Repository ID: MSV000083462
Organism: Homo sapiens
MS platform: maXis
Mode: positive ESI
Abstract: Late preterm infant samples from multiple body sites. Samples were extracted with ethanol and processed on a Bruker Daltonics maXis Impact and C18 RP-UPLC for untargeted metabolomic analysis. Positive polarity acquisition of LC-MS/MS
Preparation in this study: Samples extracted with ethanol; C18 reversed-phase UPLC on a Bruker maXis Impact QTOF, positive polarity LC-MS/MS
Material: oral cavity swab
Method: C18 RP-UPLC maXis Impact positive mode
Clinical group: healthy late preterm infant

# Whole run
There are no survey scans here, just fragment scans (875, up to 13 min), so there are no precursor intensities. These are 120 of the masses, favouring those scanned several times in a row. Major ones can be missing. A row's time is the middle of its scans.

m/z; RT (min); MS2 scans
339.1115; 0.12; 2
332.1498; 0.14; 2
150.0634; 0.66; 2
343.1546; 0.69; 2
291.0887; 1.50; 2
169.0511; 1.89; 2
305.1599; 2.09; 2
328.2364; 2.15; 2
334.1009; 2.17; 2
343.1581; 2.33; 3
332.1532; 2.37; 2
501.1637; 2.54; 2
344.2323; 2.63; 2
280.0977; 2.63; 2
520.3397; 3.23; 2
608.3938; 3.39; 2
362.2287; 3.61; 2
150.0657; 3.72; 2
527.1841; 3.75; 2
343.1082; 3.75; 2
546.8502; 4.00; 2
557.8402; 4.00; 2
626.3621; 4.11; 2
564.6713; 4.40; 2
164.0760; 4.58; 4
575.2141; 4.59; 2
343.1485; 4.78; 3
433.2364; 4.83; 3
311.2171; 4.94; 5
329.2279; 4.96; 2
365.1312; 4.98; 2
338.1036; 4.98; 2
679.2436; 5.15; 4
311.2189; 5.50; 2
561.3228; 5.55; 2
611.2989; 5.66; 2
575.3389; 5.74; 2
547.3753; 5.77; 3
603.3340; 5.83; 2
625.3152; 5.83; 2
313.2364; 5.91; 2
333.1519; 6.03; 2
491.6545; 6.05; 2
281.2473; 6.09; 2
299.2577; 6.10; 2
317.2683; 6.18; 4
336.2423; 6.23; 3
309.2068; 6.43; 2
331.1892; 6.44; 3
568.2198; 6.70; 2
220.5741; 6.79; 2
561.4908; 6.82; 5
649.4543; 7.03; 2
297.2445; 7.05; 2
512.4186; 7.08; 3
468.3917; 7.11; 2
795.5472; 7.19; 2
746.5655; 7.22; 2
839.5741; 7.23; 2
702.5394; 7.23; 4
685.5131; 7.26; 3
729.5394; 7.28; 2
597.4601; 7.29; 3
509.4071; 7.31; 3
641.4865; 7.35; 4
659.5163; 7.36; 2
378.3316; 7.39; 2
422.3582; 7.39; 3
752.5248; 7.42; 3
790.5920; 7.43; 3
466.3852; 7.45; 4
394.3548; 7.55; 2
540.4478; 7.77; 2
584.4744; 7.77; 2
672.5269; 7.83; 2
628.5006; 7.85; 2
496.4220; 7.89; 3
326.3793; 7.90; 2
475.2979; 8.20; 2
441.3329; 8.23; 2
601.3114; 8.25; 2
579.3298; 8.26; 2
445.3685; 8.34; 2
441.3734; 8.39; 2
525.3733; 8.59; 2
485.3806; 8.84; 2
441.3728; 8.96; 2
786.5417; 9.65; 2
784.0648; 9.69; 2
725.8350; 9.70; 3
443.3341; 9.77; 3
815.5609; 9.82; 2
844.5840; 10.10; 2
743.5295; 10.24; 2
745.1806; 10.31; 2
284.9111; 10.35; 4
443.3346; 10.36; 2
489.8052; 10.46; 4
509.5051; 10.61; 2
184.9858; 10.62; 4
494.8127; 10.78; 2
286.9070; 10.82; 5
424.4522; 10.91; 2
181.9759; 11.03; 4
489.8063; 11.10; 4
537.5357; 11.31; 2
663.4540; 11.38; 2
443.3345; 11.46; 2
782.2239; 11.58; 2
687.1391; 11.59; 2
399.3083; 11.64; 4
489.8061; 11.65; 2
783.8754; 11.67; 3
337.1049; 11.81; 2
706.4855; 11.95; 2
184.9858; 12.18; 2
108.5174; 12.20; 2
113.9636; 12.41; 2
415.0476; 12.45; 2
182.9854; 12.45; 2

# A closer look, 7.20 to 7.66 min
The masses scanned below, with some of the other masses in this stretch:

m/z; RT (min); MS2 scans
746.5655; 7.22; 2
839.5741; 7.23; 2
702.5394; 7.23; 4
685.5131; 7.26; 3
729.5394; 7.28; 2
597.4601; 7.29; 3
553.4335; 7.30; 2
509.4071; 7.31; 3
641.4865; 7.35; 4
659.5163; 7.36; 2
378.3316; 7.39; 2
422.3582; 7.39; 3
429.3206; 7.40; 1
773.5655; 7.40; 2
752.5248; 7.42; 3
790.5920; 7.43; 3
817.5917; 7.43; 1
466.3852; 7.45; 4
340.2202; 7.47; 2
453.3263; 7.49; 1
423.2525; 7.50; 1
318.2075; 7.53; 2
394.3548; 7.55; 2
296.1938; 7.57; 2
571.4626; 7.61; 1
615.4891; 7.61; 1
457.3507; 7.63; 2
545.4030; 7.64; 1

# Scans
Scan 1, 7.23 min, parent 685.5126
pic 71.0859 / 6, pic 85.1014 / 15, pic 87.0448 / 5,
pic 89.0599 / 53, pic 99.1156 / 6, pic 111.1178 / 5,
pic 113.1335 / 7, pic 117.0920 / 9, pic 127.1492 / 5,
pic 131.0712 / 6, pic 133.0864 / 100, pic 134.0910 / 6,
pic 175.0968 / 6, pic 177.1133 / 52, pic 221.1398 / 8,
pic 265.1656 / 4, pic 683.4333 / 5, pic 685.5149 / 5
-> Assigned ions: 177.1133 C8H17O4+, 133.0864 C6H13O3+, 89.0599 C4H9O2+. [M+H]+ of C35H72O12; a weak lead is CCCCCCCCCCCCCOCCOCCOCCOCCOCCOCCOCCOCCOCCOCCOCCO or something close to it.
Structure candidates for C35H72O12 [M+H]+, most likely first:
- CCCCCCCCCCCCCOCCOCCOCCOCCOCCOCCOCCOCCOCCOCCOCCO: 42%
- CC(C)CCCCCCCCCCOCCOCCOCCOCCOCCOCCOCCOCCOCCOCCOCCO: 5%
- not listed: 53%

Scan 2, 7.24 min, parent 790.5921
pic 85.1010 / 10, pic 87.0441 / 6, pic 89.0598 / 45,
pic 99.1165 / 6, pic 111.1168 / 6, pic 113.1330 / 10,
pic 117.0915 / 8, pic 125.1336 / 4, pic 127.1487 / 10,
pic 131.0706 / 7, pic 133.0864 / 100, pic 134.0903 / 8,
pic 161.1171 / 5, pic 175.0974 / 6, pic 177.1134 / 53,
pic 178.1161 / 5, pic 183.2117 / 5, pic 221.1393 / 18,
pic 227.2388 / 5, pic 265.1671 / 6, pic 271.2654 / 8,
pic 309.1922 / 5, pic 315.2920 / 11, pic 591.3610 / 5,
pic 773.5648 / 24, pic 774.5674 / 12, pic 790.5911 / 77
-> Losses from the precursor: NH3 to 773.5648. Fragment formulas: 773.5648 C39H81O14+, 221.1393 C10H21O5+, 177.1134 C8H17O4+, 133.0864 C6H13O3+, 113.1330 C8H17+, 89.0598 C4H9O2+. Likely formula C39H80O14 ([M+NH4]+, ion C39H84NO14+).
Structure candidates for C39H80O14 [M+NH4]+, most likely first:
- CCCCCCCCCCCCCOCCOCCOCCOCCOCCOCCOCCOCCOCCOCCOCCOCCOCCO: 37%
- CC(C)CCCCCCCCCCOCCOCCOCCOCCOCCOCCOCCOCCOCCOCCOCCOCCOCCO: 6%
- not listed: 57%

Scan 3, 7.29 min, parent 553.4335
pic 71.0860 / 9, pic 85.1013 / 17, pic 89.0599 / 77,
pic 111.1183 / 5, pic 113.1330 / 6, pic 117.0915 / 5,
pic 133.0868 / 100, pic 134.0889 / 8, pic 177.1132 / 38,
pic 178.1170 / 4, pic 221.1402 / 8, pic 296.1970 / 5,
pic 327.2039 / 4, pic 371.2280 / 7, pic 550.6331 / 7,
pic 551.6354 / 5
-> Fragments: 221.1402 C10H21O5+, 177.1132 C8H17O4+, 133.0868 C6H13O3+, 89.0599 C4H9O2+, 85.1013 C6H13+, 71.0860 C5H11+. Likely formula C29H60O9 ([M+H]+, ion C29H61O9+).
Structure candidates for C29H60O9 [M+H]+, most likely first:
- CCCCCCCCCCCCCOCCOCCOCCOCCOCCOCCOCCOCCO: 36%
- CC(C)CCCCCCCCCCOCCOCCOCCOCCOCCOCCOCCOCCO: 5%
- not listed: 59%

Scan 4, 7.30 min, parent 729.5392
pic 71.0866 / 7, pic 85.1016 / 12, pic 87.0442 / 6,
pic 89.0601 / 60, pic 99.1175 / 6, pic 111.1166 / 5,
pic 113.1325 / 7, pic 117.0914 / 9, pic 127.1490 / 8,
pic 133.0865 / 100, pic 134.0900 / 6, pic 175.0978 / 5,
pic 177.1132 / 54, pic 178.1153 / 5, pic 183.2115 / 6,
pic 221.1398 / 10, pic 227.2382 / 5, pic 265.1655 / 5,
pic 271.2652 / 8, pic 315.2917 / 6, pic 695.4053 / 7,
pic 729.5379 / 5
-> Fragment formulas: 177.1132 C8H17O4+, 133.0865 C6H13O3+, 89.0601 C4H9O2+. [M+H]+ of C37H76O13; a weak lead is CCCCCCCCCCCCCOCCOCCOCCOCCOCCOCCOCCOCCOCCOCCOCCOCCO or something close to it.
Structure candidates for C37H76O13 [M+H]+, most likely first:
- CCCCCCCCCCCCCOCCOCCOCCOCCOCCOCCOCCOCCOCCOCCOCCOCCO: 36%
- CC(C)CCCCCCCCCCOCCOCCOCCOCCOCCOCCOCCOCCOCCOCCOCCOCCO: 6%
- CCCCCCC(CCCCC)COCCOCCOCCOCCOCCOCCOCCOCCOCCOCCOCCOCCO: 5%
- CCCCCCCC(CCCCC)OCCOCCOCCOCCOCCOCCOCCOCCOCCOCCOCCOCCO: 4%
- not listed: 49%

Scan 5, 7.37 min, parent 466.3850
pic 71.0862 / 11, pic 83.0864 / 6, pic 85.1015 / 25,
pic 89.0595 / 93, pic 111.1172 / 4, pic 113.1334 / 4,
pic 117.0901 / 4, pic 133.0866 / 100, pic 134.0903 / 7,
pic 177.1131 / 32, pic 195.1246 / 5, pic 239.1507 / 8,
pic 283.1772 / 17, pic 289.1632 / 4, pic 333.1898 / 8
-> Small ions: 89.0595 C4H9O2+, 85.1015 C6H13+, 83.0864 C6H11+, 71.0862 C5H11+. Commonly read as 89.0595 (polyethylene glycol unit), though other structures fit.

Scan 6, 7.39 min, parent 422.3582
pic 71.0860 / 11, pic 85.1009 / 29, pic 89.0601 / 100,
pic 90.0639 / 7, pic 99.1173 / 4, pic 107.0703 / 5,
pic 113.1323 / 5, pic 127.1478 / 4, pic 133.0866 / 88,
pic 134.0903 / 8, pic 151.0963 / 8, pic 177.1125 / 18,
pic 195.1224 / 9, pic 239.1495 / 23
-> Small ions: 89.0601 C4H9O2+, 85.1009 C6H13+, 71.0860 C5H11+. Commonly read as 89.0601 (polyethylene glycol unit), though other structures fit.

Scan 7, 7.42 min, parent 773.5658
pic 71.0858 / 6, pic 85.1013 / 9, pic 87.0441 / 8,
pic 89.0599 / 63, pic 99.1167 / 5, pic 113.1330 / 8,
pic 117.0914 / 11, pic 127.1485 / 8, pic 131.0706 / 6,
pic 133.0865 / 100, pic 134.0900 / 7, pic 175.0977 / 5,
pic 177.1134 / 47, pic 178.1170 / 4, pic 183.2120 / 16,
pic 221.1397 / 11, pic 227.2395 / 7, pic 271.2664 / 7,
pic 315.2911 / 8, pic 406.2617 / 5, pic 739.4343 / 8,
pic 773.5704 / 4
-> Appears at about the same time as scan 2, and together they fit one molecule, C39H80O14, as [M+NH4]+ there and [M+H]+ here. The ion is then C39H81O14+.

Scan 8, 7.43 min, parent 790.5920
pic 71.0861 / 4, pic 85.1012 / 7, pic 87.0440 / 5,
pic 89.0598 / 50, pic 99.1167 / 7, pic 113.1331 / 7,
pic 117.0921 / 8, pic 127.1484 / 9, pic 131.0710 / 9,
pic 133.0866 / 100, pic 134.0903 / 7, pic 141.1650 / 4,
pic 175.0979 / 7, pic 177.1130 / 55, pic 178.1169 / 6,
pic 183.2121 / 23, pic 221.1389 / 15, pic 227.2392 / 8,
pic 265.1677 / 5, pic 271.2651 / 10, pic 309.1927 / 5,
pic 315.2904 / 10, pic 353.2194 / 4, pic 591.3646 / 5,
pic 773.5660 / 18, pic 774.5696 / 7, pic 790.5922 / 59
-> Losses from the precursor: NH3 to 773.5660. Likely formula C39H80O14 ([M+NH4]+, ion C39H84NO14+). Likely class: Organooxygen compounds. This scan alone may not settle the call.
Structure candidates for C39H80O14 [M+NH4]+, most likely first:
- CCCCCCCCCCCCCOCCOCCOCCOCCOCCOCCOCCOCCOCCOCCOCCOCCOCCO: 30%
- CC(C)CCCCCCCCCCOCCOCCOCCOCCOCCOCCOCCOCCOCCOCCOCCOCCOCCO: 5%
- not listed: 65%

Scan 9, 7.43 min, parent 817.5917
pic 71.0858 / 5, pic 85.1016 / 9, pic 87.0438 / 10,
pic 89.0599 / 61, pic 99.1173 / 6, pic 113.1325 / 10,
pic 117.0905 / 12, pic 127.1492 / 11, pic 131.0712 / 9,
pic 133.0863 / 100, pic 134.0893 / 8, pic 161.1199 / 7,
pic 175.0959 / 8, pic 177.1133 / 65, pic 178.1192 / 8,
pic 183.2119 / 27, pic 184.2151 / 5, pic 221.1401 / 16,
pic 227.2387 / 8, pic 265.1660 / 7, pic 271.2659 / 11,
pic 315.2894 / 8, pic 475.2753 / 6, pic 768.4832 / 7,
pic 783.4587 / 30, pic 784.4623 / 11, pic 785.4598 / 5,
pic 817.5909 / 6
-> Ion formula probably C41H85O15+. This ion alone may not settle the call.

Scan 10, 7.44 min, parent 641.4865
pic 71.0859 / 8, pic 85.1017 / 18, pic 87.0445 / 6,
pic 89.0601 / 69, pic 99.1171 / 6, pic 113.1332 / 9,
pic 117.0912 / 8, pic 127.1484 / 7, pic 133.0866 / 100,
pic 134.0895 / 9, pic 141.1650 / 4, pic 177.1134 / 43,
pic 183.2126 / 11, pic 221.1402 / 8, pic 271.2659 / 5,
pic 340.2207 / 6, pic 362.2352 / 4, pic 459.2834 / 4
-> Peaks explained: 177.1134 C8H17O4+, 133.0866 C6H13O3+, 89.0601 C4H9O2+, 85.1017 C6H13+. [M+H]+ of C33H68O11; a weak lead is C13-Alcohol-10-ethoxylate, CCCCCCCCCCCCCOCCOCCOCCOCCOCCOCCOCCOCCOCCOCCO or something close to it.
Structure candidates for C33H68O11 [M+H]+, most likely first:
- C13-Alcohol-10-ethoxylate, CCCCCCCCCCCCCOCCOCCOCCOCCOCCOCCOCCOCCOCCOCCO: 34%
- CC(C)CCCCCCCCCCOCCOCCOCCOCCOCCOCCOCCOCCOCCOCCO: 3%
- not listed: 63%

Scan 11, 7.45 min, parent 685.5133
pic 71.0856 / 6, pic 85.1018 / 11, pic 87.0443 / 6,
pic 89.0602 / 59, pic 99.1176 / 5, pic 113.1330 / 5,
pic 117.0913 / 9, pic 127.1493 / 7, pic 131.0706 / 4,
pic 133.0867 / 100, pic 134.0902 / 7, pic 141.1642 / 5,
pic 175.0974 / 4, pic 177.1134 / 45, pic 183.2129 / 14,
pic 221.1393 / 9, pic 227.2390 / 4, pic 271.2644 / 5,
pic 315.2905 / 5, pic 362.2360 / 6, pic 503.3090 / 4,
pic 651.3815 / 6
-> Peaks explained: 133.0867 C6H13O3+, 89.0602 C4H9O2+. [M+H]+ of C35H72O12; a weak lead is CCCCCCCCCCCCCOCCOCCOCCOCCOCCOCCOCCOCCOCCOCCOCCO or something close to it.
Structure candidates for C35H72O12 [M+H]+, most likely first:
- CCCCCCCCCCCCCOCCOCCOCCOCCOCCOCCOCCOCCOCCOCCOCCO: 42%
- CC(C)CCCCCCCCCCOCCOCCOCCOCCOCCOCCOCCOCCOCCOCCOCCO: 5%
- not listed: 53%

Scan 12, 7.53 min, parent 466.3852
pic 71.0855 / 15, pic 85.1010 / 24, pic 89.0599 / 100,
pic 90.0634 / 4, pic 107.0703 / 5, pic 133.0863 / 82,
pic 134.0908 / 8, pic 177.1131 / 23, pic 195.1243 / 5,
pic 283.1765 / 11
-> Small ions: 89.0599 C4H9O2+, 85.1010 C6H13+, 71.0855 C5H11+. Commonly read as 89.0599 (polyethylene glycol unit), though other structures fit.

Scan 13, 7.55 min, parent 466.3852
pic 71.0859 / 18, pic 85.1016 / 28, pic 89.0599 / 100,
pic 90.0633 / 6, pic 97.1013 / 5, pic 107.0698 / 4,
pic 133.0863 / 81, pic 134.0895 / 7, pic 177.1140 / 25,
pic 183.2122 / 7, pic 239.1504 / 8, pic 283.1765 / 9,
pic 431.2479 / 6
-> Small ions: 89.0599 C4H9O2+, 85.1016 C6H13+, 71.0859 C5H11+. Commonly read as 89.0599 (polyethylene glycol unit), though other structures fit.

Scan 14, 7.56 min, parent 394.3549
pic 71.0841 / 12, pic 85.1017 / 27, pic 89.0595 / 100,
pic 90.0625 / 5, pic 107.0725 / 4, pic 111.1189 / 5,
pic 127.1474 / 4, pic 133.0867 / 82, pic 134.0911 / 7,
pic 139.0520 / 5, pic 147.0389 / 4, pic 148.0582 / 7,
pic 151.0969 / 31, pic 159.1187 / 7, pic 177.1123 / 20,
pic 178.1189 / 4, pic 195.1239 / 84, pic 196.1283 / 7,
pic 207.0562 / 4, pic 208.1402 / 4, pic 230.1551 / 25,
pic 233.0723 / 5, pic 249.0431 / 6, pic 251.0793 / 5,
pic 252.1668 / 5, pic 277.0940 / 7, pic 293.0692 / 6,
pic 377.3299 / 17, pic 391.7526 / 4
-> Losses from the precursor: NH3 to 377.3299. [M+NH4]+ of C21H44O5; a weak lead is 2-[2-[2-(2-tridecoxyethoxy)ethoxy]ethoxy]ethanol, CCCCCCCCCCCCCOCCOCCOCCOCCO or something close to it.

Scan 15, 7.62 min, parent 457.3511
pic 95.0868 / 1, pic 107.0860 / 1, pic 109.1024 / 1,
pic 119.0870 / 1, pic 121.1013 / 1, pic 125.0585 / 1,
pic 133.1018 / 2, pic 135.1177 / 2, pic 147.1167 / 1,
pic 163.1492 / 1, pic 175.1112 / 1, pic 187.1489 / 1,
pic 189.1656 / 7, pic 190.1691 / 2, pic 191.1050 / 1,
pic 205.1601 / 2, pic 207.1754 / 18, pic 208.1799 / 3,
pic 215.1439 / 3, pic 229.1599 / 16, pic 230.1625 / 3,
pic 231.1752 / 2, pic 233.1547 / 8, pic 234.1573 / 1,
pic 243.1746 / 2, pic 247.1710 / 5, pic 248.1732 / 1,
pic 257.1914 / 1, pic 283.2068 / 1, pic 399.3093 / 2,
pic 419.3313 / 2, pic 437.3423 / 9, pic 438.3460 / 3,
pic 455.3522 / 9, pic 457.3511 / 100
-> Ion formula probably C24H50NaO6+. This ion alone may not settle the call.

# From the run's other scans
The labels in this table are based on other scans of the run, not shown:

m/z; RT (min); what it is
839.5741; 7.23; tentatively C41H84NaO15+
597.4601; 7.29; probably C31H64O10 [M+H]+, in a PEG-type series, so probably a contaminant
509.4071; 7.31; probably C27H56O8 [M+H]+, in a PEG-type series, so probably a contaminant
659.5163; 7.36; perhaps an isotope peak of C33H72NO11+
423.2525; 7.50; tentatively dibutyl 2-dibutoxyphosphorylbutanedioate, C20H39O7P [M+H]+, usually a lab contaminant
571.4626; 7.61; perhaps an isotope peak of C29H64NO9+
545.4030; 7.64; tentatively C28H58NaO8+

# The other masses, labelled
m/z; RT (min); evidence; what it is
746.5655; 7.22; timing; probably [M+NH4]+ of the molecule that gives 729.5394 (C37H76O13), usually a lab contaminant
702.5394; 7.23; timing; probably [M+NH4]+ of the molecule that gives 685.5131 (C35H72O12), usually a lab contaminant
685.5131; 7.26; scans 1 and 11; tentatively CCCCCCCCCCCCCOCCOCCOCCOCCOCCOCCOCCOCCOCCOCCOCCO or an isomer, C35H72O12 [M+H]+, usually a lab contaminant
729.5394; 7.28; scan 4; tentatively CCCCCCCCCCCCCOCCOCCOCCOCCOCCOCCOCCOCCOCCOCCOCCOCCO or an isomer, C37H76O13 [M+H]+, usually a lab contaminant
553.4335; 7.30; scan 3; probably C29H60O9 [M+H]+, in a PEG-type series, so probably a contaminant
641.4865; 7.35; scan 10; tentatively C13-Alcohol-10-ethoxylate or an isomer, C33H68O11 [M+H]+, usually a lab contaminant
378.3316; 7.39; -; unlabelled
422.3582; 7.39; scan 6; unlabelled
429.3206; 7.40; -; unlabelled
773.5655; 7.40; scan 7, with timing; probably [M+H]+ of the molecule that gives 790.5920 (C39H80O14)
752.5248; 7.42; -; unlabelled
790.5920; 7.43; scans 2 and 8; probably C39H80O14 [M+NH4]+
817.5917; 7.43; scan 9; tentatively C41H85O15+, in a PEG-type series, so probably a contaminant
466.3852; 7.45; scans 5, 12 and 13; unlabelled
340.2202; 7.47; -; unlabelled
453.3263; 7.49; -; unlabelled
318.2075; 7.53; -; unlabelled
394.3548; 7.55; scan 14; tentatively 2-[2-[2-(2-tridecoxyethoxy)ethoxy]ethoxy]ethanol or an isomer, C21H44O5 [M+NH4]+, usually a lab contaminant
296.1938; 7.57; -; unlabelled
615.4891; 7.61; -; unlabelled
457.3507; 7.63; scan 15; tentatively C24H50NaO6+

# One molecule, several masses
- At 7.26 min, 2 masses probably come from one molecule, tentatively CCCCCCCCCCCCCOCCOCCOCCOCCOCCOCCOCCOCCOCCOCCOCCO or an isomer (C35H72O12), usually a lab contaminant: 685.5131 [M+H]+ and 702.5394 [M+NH4]+.
- At 7.28 min, 2 masses probably come from one molecule, tentatively CCCCCCCCCCCCCOCCOCCOCCOCCOCCOCCOCCOCCOCCOCCOCCOCCO or an isomer (C37H76O13), usually a lab contaminant: 729.5394 [M+H]+ and 746.5655 [M+NH4]+.
- At 7.43 min, 2 masses probably come from one molecule, C39H80O14: 790.5920 [M+NH4]+ and 773.5655 [M+H]+.